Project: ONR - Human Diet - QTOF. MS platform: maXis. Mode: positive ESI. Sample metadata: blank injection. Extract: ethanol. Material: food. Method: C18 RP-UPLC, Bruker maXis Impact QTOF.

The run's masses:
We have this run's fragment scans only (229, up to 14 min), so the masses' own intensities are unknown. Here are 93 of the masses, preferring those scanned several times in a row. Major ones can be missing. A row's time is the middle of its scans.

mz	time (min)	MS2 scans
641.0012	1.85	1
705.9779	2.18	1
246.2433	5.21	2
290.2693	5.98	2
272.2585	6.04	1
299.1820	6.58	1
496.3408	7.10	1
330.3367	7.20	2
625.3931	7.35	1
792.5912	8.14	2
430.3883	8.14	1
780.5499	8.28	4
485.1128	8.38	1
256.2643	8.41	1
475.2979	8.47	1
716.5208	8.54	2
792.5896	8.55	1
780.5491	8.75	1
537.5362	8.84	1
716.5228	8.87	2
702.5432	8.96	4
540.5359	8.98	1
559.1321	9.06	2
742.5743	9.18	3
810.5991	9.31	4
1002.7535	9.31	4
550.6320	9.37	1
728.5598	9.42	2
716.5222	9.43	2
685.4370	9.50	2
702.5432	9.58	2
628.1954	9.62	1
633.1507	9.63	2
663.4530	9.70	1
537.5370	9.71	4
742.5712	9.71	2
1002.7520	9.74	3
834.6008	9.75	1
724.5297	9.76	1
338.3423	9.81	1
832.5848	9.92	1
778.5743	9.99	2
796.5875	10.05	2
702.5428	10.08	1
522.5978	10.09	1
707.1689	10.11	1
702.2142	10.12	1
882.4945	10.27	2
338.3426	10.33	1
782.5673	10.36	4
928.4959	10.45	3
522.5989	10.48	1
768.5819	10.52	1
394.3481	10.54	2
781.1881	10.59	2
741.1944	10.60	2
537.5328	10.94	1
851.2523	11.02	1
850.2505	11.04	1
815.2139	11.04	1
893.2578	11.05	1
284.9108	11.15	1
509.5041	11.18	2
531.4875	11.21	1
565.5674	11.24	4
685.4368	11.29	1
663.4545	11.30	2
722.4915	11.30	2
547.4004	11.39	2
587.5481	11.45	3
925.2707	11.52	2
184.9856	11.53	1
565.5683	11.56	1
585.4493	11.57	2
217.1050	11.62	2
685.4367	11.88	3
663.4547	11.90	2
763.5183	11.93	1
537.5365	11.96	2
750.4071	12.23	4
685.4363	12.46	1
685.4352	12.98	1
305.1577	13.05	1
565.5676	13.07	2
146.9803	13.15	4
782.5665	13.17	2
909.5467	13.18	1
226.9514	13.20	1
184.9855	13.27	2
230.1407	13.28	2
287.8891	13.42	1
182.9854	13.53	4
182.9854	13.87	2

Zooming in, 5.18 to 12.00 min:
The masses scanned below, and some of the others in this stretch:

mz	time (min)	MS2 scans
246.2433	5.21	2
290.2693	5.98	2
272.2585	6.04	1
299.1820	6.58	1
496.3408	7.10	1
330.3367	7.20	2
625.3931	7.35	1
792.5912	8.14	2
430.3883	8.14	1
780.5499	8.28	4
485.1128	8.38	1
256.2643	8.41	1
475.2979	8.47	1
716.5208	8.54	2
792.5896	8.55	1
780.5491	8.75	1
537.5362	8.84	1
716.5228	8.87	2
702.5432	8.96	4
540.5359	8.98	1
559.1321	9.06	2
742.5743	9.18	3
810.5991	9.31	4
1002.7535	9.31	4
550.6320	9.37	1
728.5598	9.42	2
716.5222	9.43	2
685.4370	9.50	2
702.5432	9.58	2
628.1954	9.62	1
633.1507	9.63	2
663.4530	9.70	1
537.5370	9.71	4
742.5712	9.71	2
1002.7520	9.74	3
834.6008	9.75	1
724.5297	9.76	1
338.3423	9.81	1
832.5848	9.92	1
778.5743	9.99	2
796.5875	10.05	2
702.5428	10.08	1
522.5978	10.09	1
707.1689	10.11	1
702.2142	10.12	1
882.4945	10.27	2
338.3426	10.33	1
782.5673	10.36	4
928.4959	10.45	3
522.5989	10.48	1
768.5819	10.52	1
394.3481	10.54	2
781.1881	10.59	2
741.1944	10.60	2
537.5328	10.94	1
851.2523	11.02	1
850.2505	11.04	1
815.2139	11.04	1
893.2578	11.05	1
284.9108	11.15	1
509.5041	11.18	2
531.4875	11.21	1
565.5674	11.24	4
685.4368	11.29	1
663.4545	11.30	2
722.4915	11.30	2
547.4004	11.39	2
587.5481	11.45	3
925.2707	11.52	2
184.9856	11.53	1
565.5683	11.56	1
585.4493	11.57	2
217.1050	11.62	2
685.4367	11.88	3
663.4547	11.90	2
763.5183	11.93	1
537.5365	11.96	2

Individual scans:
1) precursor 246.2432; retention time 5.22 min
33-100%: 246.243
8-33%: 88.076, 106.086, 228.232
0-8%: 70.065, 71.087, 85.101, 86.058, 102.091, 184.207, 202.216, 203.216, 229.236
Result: The ion is C14H32NO2+.
Assigned peaks:
- 202.216 = C12H28NO+ (loss of C2H4O)
- 228.232 = C14H30NO+ (loss of H2O)
- 246.243 = C14H32NO2+ (precursor)

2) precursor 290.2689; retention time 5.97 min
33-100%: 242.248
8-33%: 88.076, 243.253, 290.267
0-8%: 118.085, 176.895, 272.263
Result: Likely formula C16H35NO3 ([M+H]+, ion C16H36NO3+). Likely class: Organonitrogen compounds.
Assigned peaks:
- 88.076 = C4H10NO+
- 242.248 = C15H32NO+ (loss of CH4O2)
- 290.267 = C16H36NO3+ (precursor)
Structure candidates for C16H35NO3 [M+H]+, most likely first:
- N,N-bis(2-hydroxyethyl)dodecan-1-amine oxide, CCCCCCCCCCCC[N+]([O-])(CCO)CCO 46%
- none of these 54%

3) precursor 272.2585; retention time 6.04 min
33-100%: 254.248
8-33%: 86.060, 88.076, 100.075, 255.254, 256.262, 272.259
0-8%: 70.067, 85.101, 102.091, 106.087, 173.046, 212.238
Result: Likely formula C16H33NO2 ([M+H]+, ion C16H34NO2+).
Assigned peaks:
- 85.101 = C6H13+ (loss of C10H21NO2)
- 86.060 = C4H8NO+ (loss of C12H26O)
- 88.076 = C4H10NO+ (loss of C12H24O)
- 100.075 = C5H10NO+ (loss of C11H24O)
- 106.087 = C4H12NO2+ (loss of C12H22)
- 254.248 = C16H32NO+ (loss of H2O)
- 272.259 = C16H34NO2+ (precursor)
Structure candidates for C16H33NO2 [M+H]+, most likely first:
- CCCCCCCCCCCCN1CCOC(O)C1 (in silico) 11%
- none of these 89%

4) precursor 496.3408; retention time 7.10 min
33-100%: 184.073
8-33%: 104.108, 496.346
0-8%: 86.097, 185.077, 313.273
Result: lysophosphatidylcholine; LPC 16:0; C24H50NO7P; [M+H]+.
Assigned peaks:
- 86.097 = C5H12N+
- 104.108 = C5H14NO+
- 184.073 = C5H15NO4P+
- 313.273 = C19H37O3+ (loss of C5H14NO4P)
- 496.346 = C24H51NO7P+ (precursor)

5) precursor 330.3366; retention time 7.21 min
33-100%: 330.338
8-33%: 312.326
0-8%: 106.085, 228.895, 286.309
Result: The ion is C20H44NO2+.
Assigned peaks:
- 312.326 = C20H42NO+ (loss of H2O)
- 330.338 = C20H44NO2+ (precursor)
Structure candidates for C20H40O2 [M+NH4]+, most likely first:
- eicosanoate, CCCCCCCCCCCCCCCCCCCC(=O)O 13%
- none of these 87%

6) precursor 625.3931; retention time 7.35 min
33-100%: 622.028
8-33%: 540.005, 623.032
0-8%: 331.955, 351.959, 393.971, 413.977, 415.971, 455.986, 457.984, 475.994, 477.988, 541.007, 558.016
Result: Ion formula probably C34H57O10+. The call may need more than this one scan. Some main peaks are unassigned, so the spectrum may be mixed.

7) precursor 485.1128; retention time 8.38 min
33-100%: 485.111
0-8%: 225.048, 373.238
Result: The ion is C23H21F3N2NaO3S+. This ion alone may not settle the call.

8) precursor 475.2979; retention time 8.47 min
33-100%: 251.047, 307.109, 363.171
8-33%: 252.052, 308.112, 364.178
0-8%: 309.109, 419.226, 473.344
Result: Likely formula C28H43O4P ([M+H]+, ion C28H44O4P+). Likely class: Organic phosphoric acids and derivatives.
Assigned peaks:
- 251.047 = C12H12O4P+
- 307.109 = C16H20O4P+ (loss of C12H24)
- 363.171 = C20H28O4P+ (loss of C8H16)

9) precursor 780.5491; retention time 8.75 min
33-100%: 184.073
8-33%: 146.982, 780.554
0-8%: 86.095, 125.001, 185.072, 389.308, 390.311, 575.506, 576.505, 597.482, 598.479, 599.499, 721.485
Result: Ion formula probably C42H80NNaO8P+.
Assigned peaks:
- 146.982 = C2H5NaO4P+
- 780.554 = C42H80NNaO8P+ (precursor)

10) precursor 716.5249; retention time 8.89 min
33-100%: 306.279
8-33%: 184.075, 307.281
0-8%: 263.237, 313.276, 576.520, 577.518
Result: [M+H]+ of C39H74NO8P; a weak lead is LNAPE 16:0/N-18:2, CCCCCC=CCC=CCCCCCCCC(=O)NCCOP(=O)(O)OCC(O)COC(=O)CCCCCCCCCCCCCCC or something close to it. Likely class: Glycerophospholipids.
Assigned peaks:
- 184.075 = C12H10NO+
- 306.279 = C20H36NO+

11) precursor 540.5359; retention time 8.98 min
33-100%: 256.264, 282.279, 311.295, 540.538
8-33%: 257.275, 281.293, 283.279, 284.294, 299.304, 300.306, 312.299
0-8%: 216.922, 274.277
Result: The ion is C34H70NO3+. A better scan would help confirm this.
Assigned peaks:
- 256.264 = C16H34NO+
- 282.279 = C18H36NO+
- 311.295 = C20H39O2+
- 540.538 = C34H70NO3+ (precursor)

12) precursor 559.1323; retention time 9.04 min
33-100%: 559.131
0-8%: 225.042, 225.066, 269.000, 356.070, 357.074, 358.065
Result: Likely siloxane background ion. A better scan would help confirm this.

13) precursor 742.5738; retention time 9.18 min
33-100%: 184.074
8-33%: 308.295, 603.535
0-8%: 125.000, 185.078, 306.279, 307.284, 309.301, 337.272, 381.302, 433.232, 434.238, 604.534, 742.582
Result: Lipid: PC O-34:3 (C42H80NO7P, [M+H]+).
Assigned peaks:
- 184.074 = C5H15NO4P+
- 306.279 = C20H36NO+
- 308.295 = C20H38NO+
- 603.535 = C39H71O4+ (loss of C3H10NO3P)
- 742.582 = C42H81NO7P+ (precursor)

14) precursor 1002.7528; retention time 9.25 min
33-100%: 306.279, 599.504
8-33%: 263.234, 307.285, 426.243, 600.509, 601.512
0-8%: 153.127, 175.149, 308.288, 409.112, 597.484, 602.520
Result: Likely formula C59H104NO9P ([M+H]+, ion C59H105NO9P+).
Assigned peaks:
- 153.127 = C10H17O+
- 306.279 = C20H36NO+
- 426.243 = C29H32NO2+
- 597.484 = C32H70O7P+
- 599.504 = C39H67O4+

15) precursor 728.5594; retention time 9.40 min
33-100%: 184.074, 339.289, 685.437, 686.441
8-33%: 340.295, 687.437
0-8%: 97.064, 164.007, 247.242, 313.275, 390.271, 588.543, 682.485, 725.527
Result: Ion formula probably C41H79NO7P+. Some main peaks are unassigned, so the spectrum may be mixed.

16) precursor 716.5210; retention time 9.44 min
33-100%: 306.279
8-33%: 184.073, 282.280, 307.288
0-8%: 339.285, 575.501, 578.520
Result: The ion is C39H75NO8P+. Likely class: Glycerophospholipids.
Assigned peaks:
- 184.073 = C5H15NO4P+
- 282.280 = C18H36NO+
- 306.279 = C20H36NO+

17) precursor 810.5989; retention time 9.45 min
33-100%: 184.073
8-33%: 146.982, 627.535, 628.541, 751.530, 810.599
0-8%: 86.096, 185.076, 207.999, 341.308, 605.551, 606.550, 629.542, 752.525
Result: The ion is C44H86NNaO8P+. Likely class: Glycerophospholipids.
Assigned peaks:
- 146.982 = C2H5NaO4P+
- 810.599 = C44H86NNaO8P+ (precursor)

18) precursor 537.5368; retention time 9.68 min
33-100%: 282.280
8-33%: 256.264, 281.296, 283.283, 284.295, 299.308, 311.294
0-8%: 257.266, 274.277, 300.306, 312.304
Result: [M+H]+ of C34H68N2O2; a weak lead is N-[2-(hexadecanoylamino)ethyl]hexadecanamide, CCCCCCCCCCCCCCCC(=O)NCCNC(=O)CCCCCCCCCCCCCCC or something close to it. Likely class: Fatty Acyls.
Assigned peaks:
- 256.264 = C16H34NO+
- 281.296 = C18H37N2+
- 282.280 = C18H36NO+
- 284.295 = C18H38NO+
- 311.294 = C20H39O2+

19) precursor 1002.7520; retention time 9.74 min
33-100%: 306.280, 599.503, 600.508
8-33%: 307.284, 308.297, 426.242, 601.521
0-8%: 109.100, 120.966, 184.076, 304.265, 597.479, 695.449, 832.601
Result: Likely formula C59H104NO9P ([M+H]+, ion C59H105NO9P+). Likely class: Glycerophospholipids.
Assigned peaks:
- 109.100 = C8H13+
- 184.076 = C12H10NO+
- 304.265 = C20H34NO+
- 306.280 = C20H36NO+
- 599.503 = C39H67O4+
- 601.521 = C39H69O4+

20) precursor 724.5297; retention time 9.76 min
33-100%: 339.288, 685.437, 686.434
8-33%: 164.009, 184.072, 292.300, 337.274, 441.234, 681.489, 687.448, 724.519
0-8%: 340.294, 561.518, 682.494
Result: Ion formula probably C41H75NO7P+. A better scan would help confirm this. Some main peaks are unassigned, so the spectrum may be mixed.

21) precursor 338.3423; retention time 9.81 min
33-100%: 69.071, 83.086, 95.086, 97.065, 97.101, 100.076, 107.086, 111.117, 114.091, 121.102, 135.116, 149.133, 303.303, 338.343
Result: Likely formula C22H43NO ([M+H]+, ion C22H44NO+). Likely class: Fatty Acyls.
Assigned peaks:
- 69.071 = C5H9+
- 83.086 = C6H11+
- 95.086 = C7H11+
- 97.065 = C6H9O+
- 97.101 = C7H13+
- 100.076 = C5H10NO+
- 107.086 = C8H11+
- 111.117 = C8H15+
- 114.091 = C6H12NO+
- 121.102 = C9H13+
- 135.116 = C10H15+
- 149.133 = C11H17+
- 338.343 = C22H44NO+ (precursor)

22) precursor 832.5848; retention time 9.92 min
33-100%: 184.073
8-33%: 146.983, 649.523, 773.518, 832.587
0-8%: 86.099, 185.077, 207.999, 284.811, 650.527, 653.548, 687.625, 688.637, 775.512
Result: Ion formula probably C46H84NNaO8P+. Likely class: Glycerophospholipids.
Assigned peaks:
- 207.999 = C3H8NNaO6P+
- 687.625 = C43H84NaO4+ (loss of C3NO4P)
- 832.587 = C46H84NNaO8P+ (precursor)

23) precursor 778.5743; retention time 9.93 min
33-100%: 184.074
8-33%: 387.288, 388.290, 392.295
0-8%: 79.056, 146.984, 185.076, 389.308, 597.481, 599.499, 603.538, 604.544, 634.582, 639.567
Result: Ion formula probably C45H81NO7P+.
Assigned peaks:
- 146.984 = C4H4O4P+
- 184.074 = C5H15NO4P+
- 387.288 = C25H39O3+
- 392.295 = C27H38NO+

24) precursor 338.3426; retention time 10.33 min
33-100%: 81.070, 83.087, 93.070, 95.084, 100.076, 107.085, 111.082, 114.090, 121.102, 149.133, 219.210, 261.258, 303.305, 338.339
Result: The ion is C22H44NO+.

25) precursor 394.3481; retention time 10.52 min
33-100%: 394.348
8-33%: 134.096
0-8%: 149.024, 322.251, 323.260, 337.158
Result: Tentatively DODPA, CC(C)(C)CC(C)(C)c1ccc(Nc2ccc(C(C)(C)CC(C)(C)C)cc2)cc1 (C28H43N, [M+H]+).
Assigned peaks:
- 134.096 = C9H12N+
- 323.260 = C23H33N+•
- 394.348 = C28H44N+ (precursor)
Structure candidates for C28H43N [M+H]+, most likely first:
- DODPA, CC(C)(C)CC(C)(C)c1ccc(Nc2ccc(C(C)(C)CC(C)(C)C)cc2)cc1 55%
- CCCCCC(C)(C)c1ccc(Nc2ccc(C(C)(C)CCCCC)cc2)cc1 7%
- CCC(C)(C)C(C)(C)c1ccc(Nc2ccc(C(C)(C)C(C)(C)CC)cc2)cc1 3%
- none of these 35%

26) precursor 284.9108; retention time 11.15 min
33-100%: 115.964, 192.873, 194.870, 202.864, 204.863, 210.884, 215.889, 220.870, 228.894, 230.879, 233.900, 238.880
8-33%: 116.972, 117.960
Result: Likely inorganic or metal-containing ion.

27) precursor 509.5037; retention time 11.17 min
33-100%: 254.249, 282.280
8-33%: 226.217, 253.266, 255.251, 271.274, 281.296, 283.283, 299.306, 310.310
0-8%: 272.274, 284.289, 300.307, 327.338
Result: [M+H]+ of C32H64N2O2; a weak lead is N-[2-(tetradecanoylamino)ethyl]hexadecanamide, CCCCCCCCCCCCCCCC(=O)NCCNC(=O)CCCCCCCCCCCCC or something close to it. Likely class: Fatty Acyls.
Assigned peaks:
- 226.217 = C14H28NO+
- 254.249 = C16H32NO+
- 271.274 = C16H35N2O+
- 281.296 = C18H37N2+
- 282.280 = C18H36NO+
- 299.306 = C18H39N2O+
- 310.310 = C20H40NO+ (loss of C12H25NO)

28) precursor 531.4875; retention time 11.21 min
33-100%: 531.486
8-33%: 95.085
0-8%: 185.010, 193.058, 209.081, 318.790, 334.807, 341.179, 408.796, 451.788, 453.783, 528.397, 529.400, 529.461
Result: Appears at about the same time as scan 27, and the two masses fit one molecule, C32H64N2O2, as [M+H]+ there and [M+Na]+ here. That would make the ion C32H64N2NaO2+.

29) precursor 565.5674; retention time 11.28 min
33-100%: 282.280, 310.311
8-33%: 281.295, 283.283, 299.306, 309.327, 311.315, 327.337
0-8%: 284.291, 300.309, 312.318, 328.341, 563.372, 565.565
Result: [M+H]+ of C36H72N2O2; a weak lead is N-[2-(hexadecanoylamino)ethyl]octadecanamide, CCCCCCCCCCCCCCCCCC(=O)NCCNC(=O)CCCCCCCCCCCCCCC or something close to it. Likely class: Fatty Acyls.
Assigned peaks:
- 281.295 = C18H37N2+
- 282.280 = C18H36NO+
- 299.306 = C18H39N2O+
- 309.327 = C20H41N2+
- 310.311 = C20H40NO+
- 327.337 = C20H43N2O+
- 565.565 = C36H73N2O2+ (precursor)
Structure candidates for C36H72N2O2 [M+H]+, most likely first:
- N-[2-(hexadecanoylamino)ethyl]octadecanamide, CCCCCCCCCCCCCCCCCC(=O)NCCNC(=O)CCCCCCCCCCCCCCC 49%
- none of these 51%

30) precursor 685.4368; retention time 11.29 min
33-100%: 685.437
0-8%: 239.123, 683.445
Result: The ion is C42H63NaO4P+. This ion alone may not settle the call.

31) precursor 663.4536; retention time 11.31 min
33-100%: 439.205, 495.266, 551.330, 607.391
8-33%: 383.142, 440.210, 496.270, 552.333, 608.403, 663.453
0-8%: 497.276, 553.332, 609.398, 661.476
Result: Putatively Tris(2,4-di-tert-butylphenyl)phosphate (C42H63O4P, [M+H]+): CC(C)(C)c1ccc(OP(=O)(Oc2ccc(C(C)(C)C)cc2C(C)(C)C)Oc2ccc(C(C)(C)C)cc2C(C)(C)C)c(C(C)(C)C)c1.
Assigned peaks:
- 383.142 = C22H24O4P+
- 439.205 = C26H32O4P+
- 495.266 = C30H40O4P+ (loss of C12H24)
- 551.330 = C34H48O4P+ (loss of C8H16)
- 607.391 = C38H56O4P+ (loss of C4H8)
- 663.453 = C42H64O4P+ (precursor)

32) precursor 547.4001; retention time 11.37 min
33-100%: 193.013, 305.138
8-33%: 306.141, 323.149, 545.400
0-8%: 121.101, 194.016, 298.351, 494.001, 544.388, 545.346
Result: Likely formula C33H54O6 ([M+H]+, ion C33H55O6+). Likely class: Benzene and substituted derivatives.
Assigned peaks:
- 193.013 = C9H5O5+
- 305.138 = C17H21O5+
- 323.149 = C17H23O6+
Structure candidates for C33H54O6 [M+H]+, most likely first:
- Tris(2-ethylhexyl)trimellitate, CCCCC(CC)COC(=O)c1ccc(C(=O)OCC(CC)CCCC)c(C(=O)OCC(CC)CCCC)c1 27%
- trioctyl benzene-1,2,4-tricarboxylate, CCCCCCCCOC(=O)c1ccc(C(=O)OCCCCCCCC)c(C(=O)OCCCCCCCC)c1 19%
- tris(6-methylheptyl) benzene-1,2,4-tricarboxylate, CC(C)CCCCCOC(=O)c1ccc(C(=O)OCCCCCC(C)C)c(C(=O)OCCCCCC(C)C)c1 5%
- trioctan-2-yl benzene-1,2,4-tricarboxylate, CCCCCCC(C)OC(=O)c1ccc(C(=O)OC(C)CCCCCC)c(C(=O)OC(C)CCCCCC)c1 4%
- none of these 45%

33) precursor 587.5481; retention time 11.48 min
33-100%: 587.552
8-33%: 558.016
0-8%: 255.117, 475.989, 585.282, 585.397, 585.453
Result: The ion is C36H72N2NaO2+. This ion alone may not settle the call.

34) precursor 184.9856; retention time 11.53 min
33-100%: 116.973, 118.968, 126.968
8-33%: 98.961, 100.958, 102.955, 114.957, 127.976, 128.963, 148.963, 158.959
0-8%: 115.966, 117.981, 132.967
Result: Likely inorganic or metal-containing ion.

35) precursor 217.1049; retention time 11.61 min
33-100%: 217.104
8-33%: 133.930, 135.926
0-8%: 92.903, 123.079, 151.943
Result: Likely inorganic or metal-containing ion. A better scan would help confirm this.

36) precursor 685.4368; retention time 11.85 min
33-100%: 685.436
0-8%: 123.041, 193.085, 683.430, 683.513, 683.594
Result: The ion is C42H63NaO4P+. This ion alone may not settle the call.

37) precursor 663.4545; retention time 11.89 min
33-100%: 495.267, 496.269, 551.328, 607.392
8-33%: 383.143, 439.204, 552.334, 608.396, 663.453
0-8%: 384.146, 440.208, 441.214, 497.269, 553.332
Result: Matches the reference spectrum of Tris(2,4-di-tert-butylphenyl)phosphate. Formula C42H63O4P, ion [M+H]+, structure CC(C)(C)c1ccc(OP(=O)(Oc2ccc(C(C)(C)C)cc2C(C)(C)C)Oc2ccc(C(C)(C)C)cc2C(C)(C)C)c(C(C)(C)C)c1. Compound class: Organic phosphoric acids and derivatives.
Assigned peaks:
- 439.204 = C26H32O4P+
- 495.267 = C30H40O4P+ (loss of C12H24)
- 551.328 = C34H48O4P+ (loss of C8H16)
- 607.392 = C38H56O4P+ (loss of C4H8)
- 663.453 = C42H64O4P+ (precursor)

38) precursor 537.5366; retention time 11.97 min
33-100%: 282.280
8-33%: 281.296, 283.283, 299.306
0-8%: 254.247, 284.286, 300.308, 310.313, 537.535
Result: [M+H]+ of C34H68N2O2; a weak lead is N-[2-(hexadecanoylamino)ethyl]hexadecanamide, CCCCCCCCCCCCCCCC(=O)NCCNC(=O)CCCCCCCCCCCCCCC or something close to it.
Assigned peaks:
- 281.296 = C18H37N2+
- 282.280 = C18H36NO+
- 299.306 = C18H39N2O+
- 537.535 = C34H69N2O2+ (precursor)

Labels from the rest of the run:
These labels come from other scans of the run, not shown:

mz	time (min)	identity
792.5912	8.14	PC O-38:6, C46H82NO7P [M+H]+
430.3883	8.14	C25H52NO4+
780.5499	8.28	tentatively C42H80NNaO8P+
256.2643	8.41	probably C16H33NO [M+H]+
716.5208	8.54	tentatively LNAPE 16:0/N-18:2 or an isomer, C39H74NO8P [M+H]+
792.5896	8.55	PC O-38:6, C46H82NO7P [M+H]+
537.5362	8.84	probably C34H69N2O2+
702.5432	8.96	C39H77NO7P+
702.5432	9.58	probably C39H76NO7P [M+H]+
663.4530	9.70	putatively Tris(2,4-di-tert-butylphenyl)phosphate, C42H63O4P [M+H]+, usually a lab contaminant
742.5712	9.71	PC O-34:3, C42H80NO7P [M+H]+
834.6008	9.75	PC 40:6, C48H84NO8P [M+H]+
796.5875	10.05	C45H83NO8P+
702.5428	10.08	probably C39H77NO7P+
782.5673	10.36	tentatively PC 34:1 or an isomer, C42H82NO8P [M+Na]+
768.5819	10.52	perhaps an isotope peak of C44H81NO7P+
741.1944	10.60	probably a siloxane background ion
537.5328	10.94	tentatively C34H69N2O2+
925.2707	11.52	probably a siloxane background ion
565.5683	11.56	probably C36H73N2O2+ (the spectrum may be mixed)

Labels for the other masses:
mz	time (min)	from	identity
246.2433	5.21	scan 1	C14H32NO2+
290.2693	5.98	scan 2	probably C16H35NO3 [M+H]+
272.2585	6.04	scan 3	probably C16H33NO2 [M+H]+
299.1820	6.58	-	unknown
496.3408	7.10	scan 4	LPC 16:0, C24H50NO7P [M+H]+
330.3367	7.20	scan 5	C20H44NO2+
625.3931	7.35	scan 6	tentatively C34H57O10+ (the spectrum may be mixed)
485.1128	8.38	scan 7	probably C23H21F3N2NaO3S+
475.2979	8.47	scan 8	probably C28H43O4P [M+H]+
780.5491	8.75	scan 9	tentatively C42H80NNaO8P+
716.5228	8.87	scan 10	tentatively LNAPE 16:0/N-18:2 or an isomer, C39H74NO8P [M+H]+
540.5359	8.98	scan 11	probably C34H70NO3+
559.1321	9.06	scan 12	probably a siloxane background ion
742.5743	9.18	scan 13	PC O-34:3, C42H80NO7P [M+H]+
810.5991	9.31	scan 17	C44H86NNaO8P+
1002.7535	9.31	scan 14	probably C59H104NO9P [M+H]+
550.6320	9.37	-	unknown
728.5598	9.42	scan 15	tentatively C41H79NO7P+ (the spectrum may be mixed)
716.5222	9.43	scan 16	C39H75NO8P+
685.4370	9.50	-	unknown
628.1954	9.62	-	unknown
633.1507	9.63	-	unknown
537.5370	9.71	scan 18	tentatively N-[2-(hexadecanoylamino)ethyl]hexadecanamide or an isomer, C34H68N2O2 [M+H]+, usually a lab contaminant
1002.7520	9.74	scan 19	probably C59H104NO9P [M+H]+
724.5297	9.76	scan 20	tentatively C41H75NO7P+ (the spectrum may be mixed)
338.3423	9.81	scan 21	probably C22H43NO [M+H]+
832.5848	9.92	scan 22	tentatively C46H84NNaO8P+
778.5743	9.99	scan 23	tentatively C45H81NO7P+
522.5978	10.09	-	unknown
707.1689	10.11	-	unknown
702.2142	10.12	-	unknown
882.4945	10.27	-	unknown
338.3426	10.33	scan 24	probably C22H44NO+
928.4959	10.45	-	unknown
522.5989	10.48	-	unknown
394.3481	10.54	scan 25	tentatively DODPA, C28H43N [M+H]+, usually a lab contaminant
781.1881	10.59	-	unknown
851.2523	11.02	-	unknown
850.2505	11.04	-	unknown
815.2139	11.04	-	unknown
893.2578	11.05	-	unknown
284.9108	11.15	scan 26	probably an inorganic or metal-containing ion
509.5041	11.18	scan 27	tentatively N-[2-(tetradecanoylamino)ethyl]hexadecanamide or an isomer, C32H64N2O2 [M+H]+, usually a lab contaminant
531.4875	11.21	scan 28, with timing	probably [M+Na]+ of the molecule that gives 509.5041 (C32H64N2O2), usually a lab contaminant
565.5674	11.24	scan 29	tentatively N-[2-(hexadecanoylamino)ethyl]octadecanamide or an isomer, C36H72N2O2 [M+H]+, usually a lab contaminant
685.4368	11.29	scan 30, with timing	probably [M+Na]+ of the molecule that gives 663.4545 (putatively Tris(2,4-di-tert-butylphenyl)phosphate), usually a lab contaminant
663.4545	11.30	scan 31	putatively Tris(2,4-di-tert-butylphenyl)phosphate, C42H63O4P [M+H]+, usually a lab contaminant
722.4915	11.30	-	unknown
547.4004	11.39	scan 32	probably C33H54O6 [M+H]+
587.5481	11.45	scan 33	probably C36H72N2NaO2+
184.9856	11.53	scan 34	probably an inorganic or metal-containing ion
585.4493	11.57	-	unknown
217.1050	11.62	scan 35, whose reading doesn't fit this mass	unknown
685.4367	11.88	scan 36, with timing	probably [M+Na]+ of the molecule that gives 663.4547 (putatively Tris(2,4-di-tert-butylphenyl)phosphate), usually a lab contaminant
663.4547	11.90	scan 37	putatively Tris(2,4-di-tert-butylphenyl)phosphate, C42H63O4P [M+H]+, usually a lab contaminant
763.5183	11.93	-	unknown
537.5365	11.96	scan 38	tentatively N-[2-(hexadecanoylamino)ethyl]hexadecanamide or an isomer, C34H68N2O2 [M+H]+, usually a lab contaminant

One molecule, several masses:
- At 11.18 min, 2 masses probably come from one molecule, tentatively N-[2-(tetradecanoylamino)ethyl]hexadecanamide or an isomer (C32H64N2O2), usually a lab contaminant: 509.5041 [M+H]+ and 531.4875 [M+Na]+.
- At 11.30 min, 2 masses probably come from one molecule, putatively Tris(2,4-di-tert-butylphenyl)phosphate (C42H63O4P), usually a lab contaminant: 663.4545 [M+H]+ and 685.4368 [M+Na]+.
- At 11.90 min, 2 masses probably come from one molecule, putatively Tris(2,4-di-tert-butylphenyl)phosphate (C42H63O4P), usually a lab contaminant: 663.4547 [M+H]+ and 685.4367 [M+Na]+.